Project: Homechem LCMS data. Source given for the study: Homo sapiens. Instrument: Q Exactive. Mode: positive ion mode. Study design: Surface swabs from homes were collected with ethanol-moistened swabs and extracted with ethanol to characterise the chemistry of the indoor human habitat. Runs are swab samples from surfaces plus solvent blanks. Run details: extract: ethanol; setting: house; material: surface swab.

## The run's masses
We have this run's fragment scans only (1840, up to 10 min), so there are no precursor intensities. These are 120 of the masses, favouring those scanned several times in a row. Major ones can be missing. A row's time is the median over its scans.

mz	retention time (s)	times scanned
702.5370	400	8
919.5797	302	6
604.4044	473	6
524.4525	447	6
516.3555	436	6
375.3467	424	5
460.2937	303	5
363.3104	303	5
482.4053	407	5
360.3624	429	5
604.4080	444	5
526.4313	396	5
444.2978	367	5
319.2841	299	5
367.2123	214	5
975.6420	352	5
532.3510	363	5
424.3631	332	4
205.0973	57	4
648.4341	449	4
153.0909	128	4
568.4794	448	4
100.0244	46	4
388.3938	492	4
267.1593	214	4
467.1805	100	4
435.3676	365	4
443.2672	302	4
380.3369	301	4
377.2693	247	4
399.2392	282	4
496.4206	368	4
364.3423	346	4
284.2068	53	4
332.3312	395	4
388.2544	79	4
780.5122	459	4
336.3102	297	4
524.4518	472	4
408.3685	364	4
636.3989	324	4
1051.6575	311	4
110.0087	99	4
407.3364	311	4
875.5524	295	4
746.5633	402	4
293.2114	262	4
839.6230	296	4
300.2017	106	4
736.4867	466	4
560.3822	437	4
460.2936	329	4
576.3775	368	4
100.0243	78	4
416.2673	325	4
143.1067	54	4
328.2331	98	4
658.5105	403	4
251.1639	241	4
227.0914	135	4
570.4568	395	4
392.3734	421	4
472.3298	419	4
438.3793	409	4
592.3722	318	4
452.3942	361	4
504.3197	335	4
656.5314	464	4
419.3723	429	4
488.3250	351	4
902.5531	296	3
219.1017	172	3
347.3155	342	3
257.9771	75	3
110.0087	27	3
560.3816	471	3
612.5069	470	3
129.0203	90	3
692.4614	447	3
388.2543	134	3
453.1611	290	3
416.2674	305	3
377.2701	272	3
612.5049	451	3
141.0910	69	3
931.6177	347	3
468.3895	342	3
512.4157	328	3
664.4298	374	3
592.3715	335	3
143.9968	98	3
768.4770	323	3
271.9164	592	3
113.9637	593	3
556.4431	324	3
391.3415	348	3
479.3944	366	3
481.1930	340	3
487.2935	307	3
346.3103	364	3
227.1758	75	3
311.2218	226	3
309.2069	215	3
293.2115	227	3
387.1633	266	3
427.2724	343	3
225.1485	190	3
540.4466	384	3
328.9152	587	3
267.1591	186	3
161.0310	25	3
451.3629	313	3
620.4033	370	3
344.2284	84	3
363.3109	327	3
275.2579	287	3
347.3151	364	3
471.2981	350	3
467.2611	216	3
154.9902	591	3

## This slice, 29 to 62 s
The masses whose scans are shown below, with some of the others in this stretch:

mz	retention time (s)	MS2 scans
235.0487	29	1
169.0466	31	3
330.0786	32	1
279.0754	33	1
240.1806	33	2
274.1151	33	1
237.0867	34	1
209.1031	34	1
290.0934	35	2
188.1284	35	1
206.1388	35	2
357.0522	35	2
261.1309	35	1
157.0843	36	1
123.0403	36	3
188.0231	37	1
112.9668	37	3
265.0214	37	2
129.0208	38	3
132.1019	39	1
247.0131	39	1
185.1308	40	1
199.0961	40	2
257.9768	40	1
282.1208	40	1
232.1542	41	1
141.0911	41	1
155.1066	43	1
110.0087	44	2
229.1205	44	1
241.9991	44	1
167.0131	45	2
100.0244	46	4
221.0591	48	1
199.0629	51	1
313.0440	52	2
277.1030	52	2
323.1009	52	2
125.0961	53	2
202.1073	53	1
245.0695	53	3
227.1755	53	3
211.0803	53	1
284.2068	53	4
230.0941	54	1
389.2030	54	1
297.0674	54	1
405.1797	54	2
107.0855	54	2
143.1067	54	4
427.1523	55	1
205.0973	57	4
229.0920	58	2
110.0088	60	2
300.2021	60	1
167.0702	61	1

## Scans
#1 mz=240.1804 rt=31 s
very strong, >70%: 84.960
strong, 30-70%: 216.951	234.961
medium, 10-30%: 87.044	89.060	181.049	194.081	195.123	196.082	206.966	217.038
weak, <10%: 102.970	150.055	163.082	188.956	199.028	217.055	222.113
Ion formula probably C10H26NO5+. This scan alone may not settle the call. Some main peaks are unassigned, so the spectrum may be mixed.

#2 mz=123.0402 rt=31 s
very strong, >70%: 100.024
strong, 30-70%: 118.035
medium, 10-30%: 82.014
Likely magnesium adduct ion: MgC4H7N2O+. Estimated probability 0.89.

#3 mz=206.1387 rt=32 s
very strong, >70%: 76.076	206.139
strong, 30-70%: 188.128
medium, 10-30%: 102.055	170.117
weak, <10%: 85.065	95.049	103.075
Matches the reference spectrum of Dexpanthenol. Formula C9H19NO4, ion [M+H]+, structure CC(C)(CO)C(O)C(=O)NCCCO. Compound class: Lipids and lipid-like molecules / Fatty Acyls.
Peaks:
m/z 206.139 precursor
m/z 188.128 C9H18NO3+ (H2O lost)
m/z 170.117 C9H16NO2+ (2 H2O lost)
m/z 103.075 C5H11O2+ (piece *C(O)C(C)(C)CO)
m/z 102.055 C4H8NO2+ (piece *C(=O)NCCCO)
m/z 95.049 C6H7O+
m/z 85.065 C5H9O+
m/z 76.076 C3H10NO+

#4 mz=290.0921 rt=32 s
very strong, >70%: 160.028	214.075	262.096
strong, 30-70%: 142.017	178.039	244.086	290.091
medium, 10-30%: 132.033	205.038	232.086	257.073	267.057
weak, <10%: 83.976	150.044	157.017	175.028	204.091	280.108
Reads as metal adduct ion. Estimated probability 0.71.

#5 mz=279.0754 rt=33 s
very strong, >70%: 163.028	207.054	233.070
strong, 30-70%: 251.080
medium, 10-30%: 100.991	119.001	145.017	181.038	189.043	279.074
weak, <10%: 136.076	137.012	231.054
Reads as metal adduct ion. Estimated probability 0.60.

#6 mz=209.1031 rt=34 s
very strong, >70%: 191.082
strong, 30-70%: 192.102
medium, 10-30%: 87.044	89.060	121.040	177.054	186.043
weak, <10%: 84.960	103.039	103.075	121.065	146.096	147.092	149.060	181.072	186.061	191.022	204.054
Fragments with one fitting formula: 147.092 C9H11N2+, 146.096 C10H12N+, 103.075 C5H11O2+, 103.039 C4H7O3+, 89.060 C4H9O2+, 87.044 C4H7O2+.

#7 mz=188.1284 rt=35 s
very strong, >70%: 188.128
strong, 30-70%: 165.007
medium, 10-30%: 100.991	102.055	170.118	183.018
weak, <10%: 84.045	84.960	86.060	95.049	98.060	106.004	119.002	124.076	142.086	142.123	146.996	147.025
C9H18NO3+; most likely C9H17NO3 as [M+H]+. No structure assigned.

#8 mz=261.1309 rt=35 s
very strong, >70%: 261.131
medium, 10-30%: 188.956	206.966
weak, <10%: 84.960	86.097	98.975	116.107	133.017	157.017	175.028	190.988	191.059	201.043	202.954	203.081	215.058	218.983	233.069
Likely calcium adduct ion: CaC10H25N2OS+. Estimated probability 0.54.

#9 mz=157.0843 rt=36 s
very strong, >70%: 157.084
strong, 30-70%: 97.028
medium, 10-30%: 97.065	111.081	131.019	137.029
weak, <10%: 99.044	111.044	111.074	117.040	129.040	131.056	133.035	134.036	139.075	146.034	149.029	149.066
Fragments with one fitting formula: 111.044 C6H7O2+, 99.044 C5H7O2+, 97.065 C6H9O+, 97.028 C5H5O2+.

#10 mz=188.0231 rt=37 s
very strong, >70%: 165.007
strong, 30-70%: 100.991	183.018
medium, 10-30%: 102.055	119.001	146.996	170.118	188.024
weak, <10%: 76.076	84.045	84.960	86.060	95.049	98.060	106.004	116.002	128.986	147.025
Likely calcium adduct ion: CaC5H10NO4+. Estimated probability 0.84.

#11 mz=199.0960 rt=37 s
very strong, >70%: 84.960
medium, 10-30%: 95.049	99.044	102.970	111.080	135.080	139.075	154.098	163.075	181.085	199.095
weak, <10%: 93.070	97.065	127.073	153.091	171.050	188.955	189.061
Ion formula C10H15O4+; adduct and structure open.

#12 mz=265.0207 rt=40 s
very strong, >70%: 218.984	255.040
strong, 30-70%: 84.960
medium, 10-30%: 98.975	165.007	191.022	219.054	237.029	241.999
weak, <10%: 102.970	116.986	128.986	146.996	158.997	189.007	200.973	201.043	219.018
Likely calcium adduct ion: CaC11H13O3S+. Estimated probability 0.52.

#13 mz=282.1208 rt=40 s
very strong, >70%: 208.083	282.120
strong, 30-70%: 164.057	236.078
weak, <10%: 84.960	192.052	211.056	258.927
C11H16N5O4+; most likely C11H15N5O4 as [M+H]+. No structure assigned. Estimated probability 0.94. Class: Imidazopyrimidines.
Peaks:
m/z 282.120 precursor
m/z 236.078 C9H10N5O3+ (C2H6O lost)
m/z 208.083 C8H10N5O2+ (C3H6O2 lost)
m/z 192.052 C7H6N5O2+ (C4H10O2 lost)
m/z 164.057 C6H6N5O+

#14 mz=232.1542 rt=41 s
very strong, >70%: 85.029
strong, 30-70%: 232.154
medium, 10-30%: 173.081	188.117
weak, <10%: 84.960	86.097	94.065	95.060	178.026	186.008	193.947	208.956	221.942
Level 3: CAR 4:0 | C11H21NO4 | [M+H]+.
Peaks:
m/z 232.154 precursor
m/z 173.081 C8H13O4+ (C3H9N lost)
m/z 94.065 C6H8N+
m/z 86.097 C5H12N+
m/z 85.029 C4H5O2+

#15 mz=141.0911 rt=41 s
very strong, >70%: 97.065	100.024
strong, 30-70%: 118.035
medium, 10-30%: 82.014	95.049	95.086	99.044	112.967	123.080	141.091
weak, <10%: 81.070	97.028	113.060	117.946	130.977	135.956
Ion formula C8H13O2+; adduct and structure open. Estimated probability 0.99.
Peaks:
m/z 141.091 precursor
m/z 123.080 C8H11O+ (H2O lost)
m/z 113.060 C6H9O2+ (C2H4 lost)
m/z 99.044 C5H7O2+ (C3H6 lost)
m/z 97.065 C6H9O+ (C2H4O lost)
m/z 97.028 C5H5O2+ (C3H8 lost)
m/z 95.086 C7H11+ (CH2O2 lost)
m/z 95.049 C6H7O+ (C2H6O lost)
m/z 81.070 C6H9+ (C2H4O2 lost)

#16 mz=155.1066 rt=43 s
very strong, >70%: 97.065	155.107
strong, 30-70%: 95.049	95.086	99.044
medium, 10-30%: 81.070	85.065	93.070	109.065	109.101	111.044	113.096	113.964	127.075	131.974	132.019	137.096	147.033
Ion formula C9H15O2+; adduct and structure open. Estimated probability 1.00.
Peaks:
m/z 155.107 precursor
m/z 137.096 C9H13O+ (H2O lost)
m/z 127.075 C7H11O2+ (C2H4 lost)
m/z 113.096 C7H13O+ (C2H2O lost)
m/z 111.044 C6H7O2+ (C3H8 lost)
m/z 109.101 C8H13+ (CH2O2 lost)
m/z 109.065 C7H9O+ (C2H6O lost)
m/z 99.044 C5H7O2+ (C4H8 lost)
m/z 97.065 C6H9O+ (C3H6O lost)
m/z 95.086 C7H11+ (C2H4O2 lost)
m/z 95.049 C6H7O+ (C3H8O lost)
m/z 93.070 C7H9+ (C2H6O2 lost)
m/z 85.065 C5H9O+ (C4H6O lost)
m/z 81.070 C6H9+ (C3H6O2 lost)

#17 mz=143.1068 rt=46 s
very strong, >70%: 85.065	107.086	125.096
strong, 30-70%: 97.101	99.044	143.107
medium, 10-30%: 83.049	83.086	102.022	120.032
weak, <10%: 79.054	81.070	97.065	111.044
C8H15O2+; most likely C8H14O2 as [M+H]+. No structure assigned. Estimated probability 0.78.
Peaks:
m/z 143.107 precursor
m/z 125.096 C8H13O+ (H2O lost)
m/z 107.086 C8H11+ (2 H2O lost)
m/z 99.044 C5H7O2+ (C3H8 lost)
m/z 97.101 C7H13+ (CH2O2 lost)
m/z 97.065 C6H9O+ (C2H6O lost)
m/z 85.065 C5H9O+ (C3H6O lost)
m/z 83.086 C6H11+ (C2H4O2 lost)
m/z 83.049 C5H7O+ (C3H8O lost)
m/z 81.070 C6H9+ (C2H6O2 lost)
m/z 79.054 C6H7+

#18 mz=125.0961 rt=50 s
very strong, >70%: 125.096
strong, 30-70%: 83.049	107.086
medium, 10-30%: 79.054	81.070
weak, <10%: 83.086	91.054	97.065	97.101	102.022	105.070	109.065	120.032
Appears at about the same time as scan 17, and the two masses fit one molecule, C8H14O2, as [M+H]+ there and [M+H-H2O]+ here. So this ion is probably C8H13O+.
Peaks:
m/z 125.096 precursor
m/z 109.065 C7H9O+ (CH4 lost)
m/z 107.086 C8H11+ (H2O lost)
m/z 97.101 C7H13+ (CO lost)
m/z 97.065 C6H9O+ (C2H4 lost)
m/z 91.054 C7H7+
m/z 83.086 C6H11+ (C2H2O lost)
m/z 83.049 C5H7O+ (C3H6 lost)
m/z 81.070 C6H9+ (C2H4O lost)
m/z 79.054 C6H7+ (C2H6O lost)

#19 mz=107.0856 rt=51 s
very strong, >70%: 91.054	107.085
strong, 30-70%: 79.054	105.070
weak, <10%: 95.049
Appears at about the same time as scan 17, and together they fit one molecule, C8H14O2, as [M+H]+ there and [M+H-2H2O]+ here. That would make the ion C8H11+.
Peaks:
m/z 107.085 precursor
m/z 91.054 C7H7+ (CH4 lost)
m/z 79.054 C6H7+ (C2H4 lost)

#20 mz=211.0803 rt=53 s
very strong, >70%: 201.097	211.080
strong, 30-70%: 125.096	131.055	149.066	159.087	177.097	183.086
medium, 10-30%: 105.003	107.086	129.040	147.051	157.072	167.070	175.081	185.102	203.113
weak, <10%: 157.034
Precursor loses CO to 183.086. Fragments with one fitting formula: 125.096 C8H13O+, 107.086 C8H11+.

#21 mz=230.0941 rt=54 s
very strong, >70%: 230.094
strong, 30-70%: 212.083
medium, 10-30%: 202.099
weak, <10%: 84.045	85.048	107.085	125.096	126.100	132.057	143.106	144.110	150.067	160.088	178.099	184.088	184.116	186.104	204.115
Ion formula probably C12H17KNO+. Another ion of the same compound would help confirm this. Estimated probability 0.55.
Peaks:
m/z 230.094 precursor
m/z 212.083 C12H15KN+ (H2O lost)
m/z 202.099 C11H17KN+ (CO lost)
m/z 150.067 C7H13KN+ (C5H4O lost)
m/z 125.096 C8H13O+
m/z 107.085 C8H11+
m/z 84.045 C4H6NO+

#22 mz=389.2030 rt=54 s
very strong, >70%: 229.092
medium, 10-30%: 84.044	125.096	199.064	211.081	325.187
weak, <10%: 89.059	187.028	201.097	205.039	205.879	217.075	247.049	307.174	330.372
Tentative formulas, best first: C16H29N4O7+, score 0.21. Precursor loses CH2O2 + H2O to 325.187. Fragments with one fitting formula: 125.096 C8H13O+, 89.059 C4H9O2+, 84.044 C4H6NO+.

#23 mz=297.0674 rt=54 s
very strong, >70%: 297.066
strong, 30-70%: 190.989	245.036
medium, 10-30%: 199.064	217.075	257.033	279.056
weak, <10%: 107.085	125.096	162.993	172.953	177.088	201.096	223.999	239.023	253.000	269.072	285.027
Precursor loses H2O to 279.056.

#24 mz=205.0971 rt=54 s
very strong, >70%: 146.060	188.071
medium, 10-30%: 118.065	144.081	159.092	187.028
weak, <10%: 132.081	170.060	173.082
[M+H]+ of Tryptophan (C11H12N2O2); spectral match. NC(Cc1c[nH]c2ccccc12)C(=O)O The spectrum does not separate it from O=C(O)CNCc1c[nH]c2ccccc12.
Peaks:
m/z 188.071 C11H10NO2+ (NH3 lost)
m/z 170.060 C11H8NO+ (H2O + NH3 lost)
m/z 159.092 C10H11N2+ (CH2O2 lost)
m/z 146.060 C9H8NO+ (C2H5NO lost)
m/z 144.081 C10H10N+ (CH3NO2 lost)
m/z 132.081 C9H10N+ (C2H3NO2 lost)
m/z 118.065 C8H8N+ (C3H5NO2 lost)

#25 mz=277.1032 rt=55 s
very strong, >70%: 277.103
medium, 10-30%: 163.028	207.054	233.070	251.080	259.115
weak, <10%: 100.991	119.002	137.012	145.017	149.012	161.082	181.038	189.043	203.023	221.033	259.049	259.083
Likely calcium adduct ion: CaC7H22N2O5Na+. Estimated probability 0.56.

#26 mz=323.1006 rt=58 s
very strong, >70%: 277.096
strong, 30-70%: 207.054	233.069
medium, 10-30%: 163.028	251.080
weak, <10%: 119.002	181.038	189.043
Reads as metal adduct ion. Estimated probability 0.51.

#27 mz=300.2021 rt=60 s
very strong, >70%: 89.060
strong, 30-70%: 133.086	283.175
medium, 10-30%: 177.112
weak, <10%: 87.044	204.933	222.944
[M+NH4]+ of C12H26O7: Hexaethylene glycol, OCCOCCOCCOCCOCCOCCO. Estimated probability 0.93. Class: Organooxygen compounds.
Chance of each structure for C12H26O7 [M+NH4]+:
0.93 Hexaethylene glycol, OCCOCCOCCOCCOCCOCCO
0.07 not listed
Peaks:
m/z 283.175 C12H27O7+ (NH3 lost)
m/z 89.060 C4H9O2+ (piece *CCOCCO)
m/z 87.044 C4H7O2+

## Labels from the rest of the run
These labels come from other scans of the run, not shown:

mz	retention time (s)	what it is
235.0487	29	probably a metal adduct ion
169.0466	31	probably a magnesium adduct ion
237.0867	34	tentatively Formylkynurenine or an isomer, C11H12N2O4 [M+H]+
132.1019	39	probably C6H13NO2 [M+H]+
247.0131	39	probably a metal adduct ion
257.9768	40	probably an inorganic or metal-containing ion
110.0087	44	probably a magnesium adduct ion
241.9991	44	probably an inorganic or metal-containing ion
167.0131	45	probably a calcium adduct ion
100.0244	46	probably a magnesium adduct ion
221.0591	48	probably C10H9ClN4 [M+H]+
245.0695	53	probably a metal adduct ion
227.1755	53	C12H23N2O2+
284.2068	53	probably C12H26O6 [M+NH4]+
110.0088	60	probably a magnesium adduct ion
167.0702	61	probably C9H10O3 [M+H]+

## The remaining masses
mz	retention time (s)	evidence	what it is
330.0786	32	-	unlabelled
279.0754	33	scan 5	probably a metal adduct ion
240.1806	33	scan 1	tentatively C10H26NO5+ (the spectrum may be mixed)
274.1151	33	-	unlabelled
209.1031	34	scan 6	unlabelled
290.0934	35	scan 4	probably a metal adduct ion
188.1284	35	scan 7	probably C9H17NO3 [M+H]+
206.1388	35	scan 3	putatively Dexpanthenol, C9H19NO4 [M+H]+
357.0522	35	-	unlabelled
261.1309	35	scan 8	probably a calcium adduct ion
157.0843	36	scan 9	unlabelled
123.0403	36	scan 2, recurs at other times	probably a magnesium adduct ion (perhaps background, or a peak's tail)
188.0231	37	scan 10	probably a calcium adduct ion
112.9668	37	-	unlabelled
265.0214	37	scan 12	probably a calcium adduct ion
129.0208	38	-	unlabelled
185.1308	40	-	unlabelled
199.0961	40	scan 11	probably C10H15O4+
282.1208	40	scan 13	probably C11H15N5O4 [M+H]+
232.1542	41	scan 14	CAR 4:0, C11H21NO4 [M+H]+
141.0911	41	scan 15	C8H13O2+
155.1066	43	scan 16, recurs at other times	C9H15O2+ (perhaps background, or a peak's tail)
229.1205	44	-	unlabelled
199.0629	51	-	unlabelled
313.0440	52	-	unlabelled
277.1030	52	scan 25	probably a calcium adduct ion
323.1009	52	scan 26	probably a metal adduct ion
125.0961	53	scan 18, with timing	probably [M+H-H2O]+ of the molecule that gives 143.1067 (C8H14O2)
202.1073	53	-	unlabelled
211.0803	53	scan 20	unlabelled
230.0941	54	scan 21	tentatively C12H17KNO+
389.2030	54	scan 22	unlabelled
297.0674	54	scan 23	unlabelled
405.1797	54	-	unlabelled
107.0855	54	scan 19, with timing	probably [M+H-2H2O]+ of the molecule that gives 143.1067 (C8H14O2)
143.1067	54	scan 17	probably C8H14O2 [M+H]+
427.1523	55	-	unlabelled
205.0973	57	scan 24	putatively Tryptophan or an isomer, C11H12N2O2 [M+H]+
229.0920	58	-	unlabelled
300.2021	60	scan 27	Hexaethylene glycol, C12H26O7 [M+NH4]+, usually a lab contaminant

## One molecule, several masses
- At 54 s, 3 masses probably come from one molecule, C8H14O2: 143.1067 [M+H]+, 125.0961 [M+H-H2O]+ and 107.0855 [M+H-2H2O]+.